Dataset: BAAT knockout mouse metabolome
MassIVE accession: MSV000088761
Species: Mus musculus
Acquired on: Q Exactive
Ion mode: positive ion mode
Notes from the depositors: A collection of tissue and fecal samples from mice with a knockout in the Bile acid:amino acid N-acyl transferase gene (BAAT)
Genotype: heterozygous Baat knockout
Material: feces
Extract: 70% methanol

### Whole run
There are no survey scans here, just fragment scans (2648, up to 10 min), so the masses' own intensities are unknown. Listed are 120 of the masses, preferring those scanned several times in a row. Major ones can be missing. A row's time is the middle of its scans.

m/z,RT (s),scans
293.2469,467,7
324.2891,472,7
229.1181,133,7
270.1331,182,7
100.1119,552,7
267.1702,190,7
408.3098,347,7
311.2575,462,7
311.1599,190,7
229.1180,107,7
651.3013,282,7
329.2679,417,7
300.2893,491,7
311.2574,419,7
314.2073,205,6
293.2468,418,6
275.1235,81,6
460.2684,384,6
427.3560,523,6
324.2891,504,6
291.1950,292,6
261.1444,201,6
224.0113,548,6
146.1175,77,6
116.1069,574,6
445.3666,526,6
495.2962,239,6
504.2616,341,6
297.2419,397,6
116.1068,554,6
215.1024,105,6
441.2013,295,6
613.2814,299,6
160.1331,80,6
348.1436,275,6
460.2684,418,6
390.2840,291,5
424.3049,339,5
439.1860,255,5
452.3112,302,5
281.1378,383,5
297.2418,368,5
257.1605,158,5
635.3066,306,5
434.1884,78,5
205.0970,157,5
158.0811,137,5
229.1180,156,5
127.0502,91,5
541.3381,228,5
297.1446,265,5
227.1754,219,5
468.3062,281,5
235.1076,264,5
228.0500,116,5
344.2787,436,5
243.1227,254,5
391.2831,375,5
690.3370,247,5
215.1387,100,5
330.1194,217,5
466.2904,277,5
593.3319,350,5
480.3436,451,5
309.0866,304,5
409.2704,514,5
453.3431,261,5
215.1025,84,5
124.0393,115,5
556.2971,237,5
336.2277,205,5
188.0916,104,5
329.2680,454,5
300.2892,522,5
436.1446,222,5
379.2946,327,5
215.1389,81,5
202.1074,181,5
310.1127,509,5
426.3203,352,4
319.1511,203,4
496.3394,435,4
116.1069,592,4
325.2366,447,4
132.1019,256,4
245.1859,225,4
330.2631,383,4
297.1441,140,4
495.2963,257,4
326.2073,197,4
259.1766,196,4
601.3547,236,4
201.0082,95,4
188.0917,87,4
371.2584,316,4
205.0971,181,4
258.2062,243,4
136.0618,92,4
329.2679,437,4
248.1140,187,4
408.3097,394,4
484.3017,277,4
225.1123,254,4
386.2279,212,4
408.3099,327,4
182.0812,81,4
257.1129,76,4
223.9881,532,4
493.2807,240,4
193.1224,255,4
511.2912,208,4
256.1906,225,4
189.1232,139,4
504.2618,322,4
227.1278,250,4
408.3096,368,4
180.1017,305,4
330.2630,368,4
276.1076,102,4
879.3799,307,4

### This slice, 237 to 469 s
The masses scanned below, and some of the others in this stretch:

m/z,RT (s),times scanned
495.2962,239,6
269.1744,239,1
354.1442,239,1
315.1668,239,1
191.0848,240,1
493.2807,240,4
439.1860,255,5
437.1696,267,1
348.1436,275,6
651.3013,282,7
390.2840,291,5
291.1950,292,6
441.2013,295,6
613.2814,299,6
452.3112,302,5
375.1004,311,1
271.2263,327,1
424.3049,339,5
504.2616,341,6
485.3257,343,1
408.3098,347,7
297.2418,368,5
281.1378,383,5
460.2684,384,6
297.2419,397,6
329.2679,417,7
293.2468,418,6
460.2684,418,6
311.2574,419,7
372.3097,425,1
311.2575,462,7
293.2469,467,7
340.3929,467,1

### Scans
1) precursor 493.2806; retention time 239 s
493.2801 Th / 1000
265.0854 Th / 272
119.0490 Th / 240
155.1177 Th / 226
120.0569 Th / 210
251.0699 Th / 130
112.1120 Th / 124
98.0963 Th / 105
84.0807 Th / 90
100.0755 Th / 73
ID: Tentatively O=C1C2c3cc(ccc3OC2c2ccc(O)cc2)C2CC(O)=NCCCN1CCCCNCCCN2 or a related isomer (C28H36N4O4, [M+H]+). (p = 0.51).
Structure candidates for C28H36N4O4 [M+H]+, most likely first: O=C1C2c3cc(ccc3OC2c2ccc(O)cc2)C2CC(O)=NCCCN1CCCCNCCCN2: 35%; O=C1CC2NCCCNCCCCN(CCCN1)C(=O)C=Cc1ccc(O)c(c1)Oc1ccc2cc1: 12%; O=C1CC2NCCCNCCCCN(CCCN1)C(=O)C1c3c(cccc32)OC1c1ccc(O)cc1: 11%; O=C1CC2NCCCCNCCCN(CCCN1)C(=O)C1c3cc2ccc3OC1c1ccc(O)cc1: 6%; other: 36%
Peak assignments: 84.0807 C5H10N+; 98.0963 C6H12N+; 100.0755 C5H10NO+; 112.1120 C7H14N+; 119.0490 C8H7O+; 120.0569 C8H8O+•; 155.1177 C8H15N2O+; 251.0699 C16H11O3+; 265.0854 C17H13O3+; 493.2801 precursor

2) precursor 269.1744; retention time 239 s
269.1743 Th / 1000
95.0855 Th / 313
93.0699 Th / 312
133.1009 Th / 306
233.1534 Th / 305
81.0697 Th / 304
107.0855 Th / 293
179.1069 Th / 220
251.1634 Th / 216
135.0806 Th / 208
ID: Mass differences fit H2O to 251.1634, 2 H2O to 233.1534. By mass alone: 135.0806 C9H11O+, 133.1009 C10H13+, 107.0855 C8H11+, 95.0855 C7H11+, 93.0699 C7H9+, 81.0697 C6H9+.

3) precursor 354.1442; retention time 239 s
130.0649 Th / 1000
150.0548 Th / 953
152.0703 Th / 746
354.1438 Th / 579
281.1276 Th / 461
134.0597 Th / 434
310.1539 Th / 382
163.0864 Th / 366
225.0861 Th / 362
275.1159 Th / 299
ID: Likely formula C19H19N3O4 ([M+H]+, ion C19H20N3O4+). (p = 0.88).
Structure candidates for C19H19N3O4 [M+H]+, most likely first: Cc1ncc(CO)c(C2NC(C(=O)O)Cc3c2[nH]c2ccccc32)c1O: 46%; Cc1ncc(CO)c(C=NC(Cc2c[nH]c3ccccc23)C(=O)O)c1O: 9%; O=C(O)C1=CC(=CC=NC(Cc2c[nH]c3ccccc23)C(=O)O)CCN1: 3%; other: 42%
Peak assignments: 130.0649 C9H8N+; 134.0597 C8H8NO+; 150.0548 C8H8NO2+; 152.0703 C8H10NO2+; 163.0864 C9H11N2O+; 225.0861 C10H13N2O4+; 275.1159 C15H17NO4+•; 281.1276 C17H17N2O2+; 310.1539 C18H20N3O2+; 354.1438 precursor

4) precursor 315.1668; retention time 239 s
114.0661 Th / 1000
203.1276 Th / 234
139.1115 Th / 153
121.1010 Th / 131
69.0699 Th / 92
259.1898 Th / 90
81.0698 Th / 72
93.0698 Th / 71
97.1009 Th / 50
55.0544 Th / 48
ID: By mass alone: 139.1115 C9H15O+, 121.1010 C9H13+, 114.0661 C4H8N3O+, 97.1009 C7H13+, 93.0698 C7H9+, 81.0698 C6H9+, 69.0699 C5H9+.

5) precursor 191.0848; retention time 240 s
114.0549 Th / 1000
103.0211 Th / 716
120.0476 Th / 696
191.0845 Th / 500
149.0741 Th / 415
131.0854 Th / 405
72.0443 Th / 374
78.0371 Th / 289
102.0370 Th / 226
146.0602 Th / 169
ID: Likely formula C7H14N2O2S ([M+H]+, ion C7H15N2O2S+). (p = 0.87). Likely class: Carboxylic acids and derivatives.
Structure candidates for C7H14N2O2S [M+H]+, most likely first: S-[2-(3-aminopropanoylamino)ethyl] ethanethioate, CC(=O)SCCNC(=O)CCN: 38%; CC(=O)NCCC(=O)SCCN (in silico): 4%; other: 58%
Peak assignments: 72.0443 C3H6NO+; 78.0371 C2H8NS+; 102.0370 C4H8NS+; 103.0211 C4H7OS+; 114.0549 C5H8NO2+; 120.0476 C4H10NOS+; 149.0741 C5H13N2OS+; 191.0845 precursor

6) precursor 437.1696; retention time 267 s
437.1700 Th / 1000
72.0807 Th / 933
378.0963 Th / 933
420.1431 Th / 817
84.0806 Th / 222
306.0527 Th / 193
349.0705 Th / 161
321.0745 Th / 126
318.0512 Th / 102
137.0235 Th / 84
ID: Ion formula probably C24H25N2O6+. (p = 0.88).
Peak assignments: 72.0807 C4H10N+; 84.0806 C5H10N+; 137.0235 C7H5O3+; 306.0527 C18H10O5+•; 318.0512 C19H10O5+•; 321.0745 C19H13O5+; 349.0705 C20H13O6+; 378.0963 C21H16NO6+; 420.1431 C24H22NO6+; 437.1700 precursor

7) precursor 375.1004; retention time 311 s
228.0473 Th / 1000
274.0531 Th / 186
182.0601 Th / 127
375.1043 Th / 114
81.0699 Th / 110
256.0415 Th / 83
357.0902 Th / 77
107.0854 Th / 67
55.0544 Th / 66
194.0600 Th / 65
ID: Likely formula C18H18N2O5S ([M+H]+, ion C18H19N2O5S+). (p = 0.91). Likely class: Carboxylic acids and derivatives.
Peak assignments: 55.0544 C4H7+; 81.0699 C6H9+; 107.0854 C8H11+; 182.0601 C12H8NO+; 194.0600 C13H8NO+; 228.0473 C13H10NOS+; 256.0415 C14H10NO2S+; 274.0531 C14H12NO3S+; 357.0902 C18H17N2O4S+; 375.1043 precursor

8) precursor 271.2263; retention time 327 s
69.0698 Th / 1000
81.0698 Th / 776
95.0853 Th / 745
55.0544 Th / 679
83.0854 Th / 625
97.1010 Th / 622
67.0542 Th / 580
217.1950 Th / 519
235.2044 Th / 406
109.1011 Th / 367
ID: The ion is C16H31O3+. (p = 1.00). Likely class: Fatty Acyls.
Peak assignments: 55.0544 C4H7+; 67.0542 C5H7+; 69.0698 C5H9+; 81.0698 C6H9+; 83.0854 C6H11+; 95.0853 C7H11+; 97.1010 C7H13+; 109.1011 C8H13+; 217.1950 C16H25+; 235.2044 C16H27O+

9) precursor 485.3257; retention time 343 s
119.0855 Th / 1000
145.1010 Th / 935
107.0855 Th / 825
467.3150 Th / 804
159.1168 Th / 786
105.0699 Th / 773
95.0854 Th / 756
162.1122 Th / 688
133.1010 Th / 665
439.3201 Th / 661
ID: Level 3: related to the [M+H-H2O]+ ion of Asiatic Acid, CC1CCC2(C(=O)O)CCC3(C)C(=CCC4C5(C)CC(O)C(O)C(C)(CO)C5CCC43C)C2C1C, with +O -H2 (+13.9793 Da). That gives C30H45O5+. Suggests CH2 oxidized to a carbonyl. The scaffold is a hypothesis.
Peak assignments: 95.0854 C7H11+; 105.0699 C8H9+; 107.0855 C8H11+; 119.0855 C9H11+; 133.1010 C10H13+; 145.1010 C11H13+; 159.1168 C12H15+; 439.3201 C29H43O3+; 467.3150 C30H43O4+

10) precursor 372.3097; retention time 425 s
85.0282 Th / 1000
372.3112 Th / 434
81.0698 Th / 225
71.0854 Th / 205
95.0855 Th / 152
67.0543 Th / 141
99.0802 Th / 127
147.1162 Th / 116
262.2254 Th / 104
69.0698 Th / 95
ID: The ion is C21H42NO4+. (p = 0.98). Likely class: Fatty Acyls.
Peak assignments: 67.0543 C5H7+; 69.0698 C5H9+; 71.0854 C5H11+; 81.0698 C6H9+; 85.0282 C4H5O2+; 95.0855 C7H11+; 99.0802 C6H11O+; 147.1162 C11H15+; 372.3112 precursor

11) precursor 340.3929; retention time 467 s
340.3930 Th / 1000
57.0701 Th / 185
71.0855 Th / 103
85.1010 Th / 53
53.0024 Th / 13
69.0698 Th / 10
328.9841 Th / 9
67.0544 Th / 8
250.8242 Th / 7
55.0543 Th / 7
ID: Ion formula probably C23H50N+. (p = 0.76). Likely class: Organonitrogen compounds.
Peak assignments: 57.0701 C4H9+; 69.0698 C5H9+; 71.0855 C5H11+; 85.1010 C6H13+; 340.3930 precursor

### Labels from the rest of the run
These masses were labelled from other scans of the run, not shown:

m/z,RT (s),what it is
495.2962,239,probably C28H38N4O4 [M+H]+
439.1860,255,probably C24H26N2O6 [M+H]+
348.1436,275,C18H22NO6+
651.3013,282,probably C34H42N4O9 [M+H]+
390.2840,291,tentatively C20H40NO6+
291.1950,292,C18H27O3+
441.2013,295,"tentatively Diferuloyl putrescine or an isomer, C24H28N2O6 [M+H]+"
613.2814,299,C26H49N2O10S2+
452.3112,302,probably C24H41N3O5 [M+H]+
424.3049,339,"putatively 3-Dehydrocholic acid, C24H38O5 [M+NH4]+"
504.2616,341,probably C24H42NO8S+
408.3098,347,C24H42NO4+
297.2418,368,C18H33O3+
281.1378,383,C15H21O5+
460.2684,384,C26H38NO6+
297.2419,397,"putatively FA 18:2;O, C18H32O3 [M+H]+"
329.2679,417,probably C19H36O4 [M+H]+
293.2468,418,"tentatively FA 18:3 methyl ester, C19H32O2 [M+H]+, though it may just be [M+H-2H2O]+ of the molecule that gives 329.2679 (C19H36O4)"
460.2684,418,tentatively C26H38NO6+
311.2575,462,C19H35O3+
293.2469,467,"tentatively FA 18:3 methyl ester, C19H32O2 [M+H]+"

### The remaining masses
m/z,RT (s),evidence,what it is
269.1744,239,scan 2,unassigned
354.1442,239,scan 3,probably C19H19N3O4 [M+H]+
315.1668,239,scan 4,unassigned
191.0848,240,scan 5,probably C7H14N2O2S [M+H]+
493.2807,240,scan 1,"tentatively O=C1C2c3cc(ccc3OC2c2ccc(O)cc2)C2CC(O)=NCCCN1CCCCNCCCN2 or an isomer, C28H36N4O4 [M+H]+"
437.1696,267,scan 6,tentatively C24H25N2O6+
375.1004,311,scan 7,probably C18H18N2O5S [M+H]+
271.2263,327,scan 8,C16H31O3+
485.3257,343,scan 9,C30H45O5+
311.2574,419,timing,probably [M+H-H2O]+ of the molecule that gives 329.2679 (C19H36O4)
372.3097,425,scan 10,C21H42NO4+
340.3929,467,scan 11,tentatively C23H50N+

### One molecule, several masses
- At 417 s, 2 masses probably come from one molecule, C19H36O4: 329.2679 [M+H]+ and 311.2574 [M+H-H2O]+.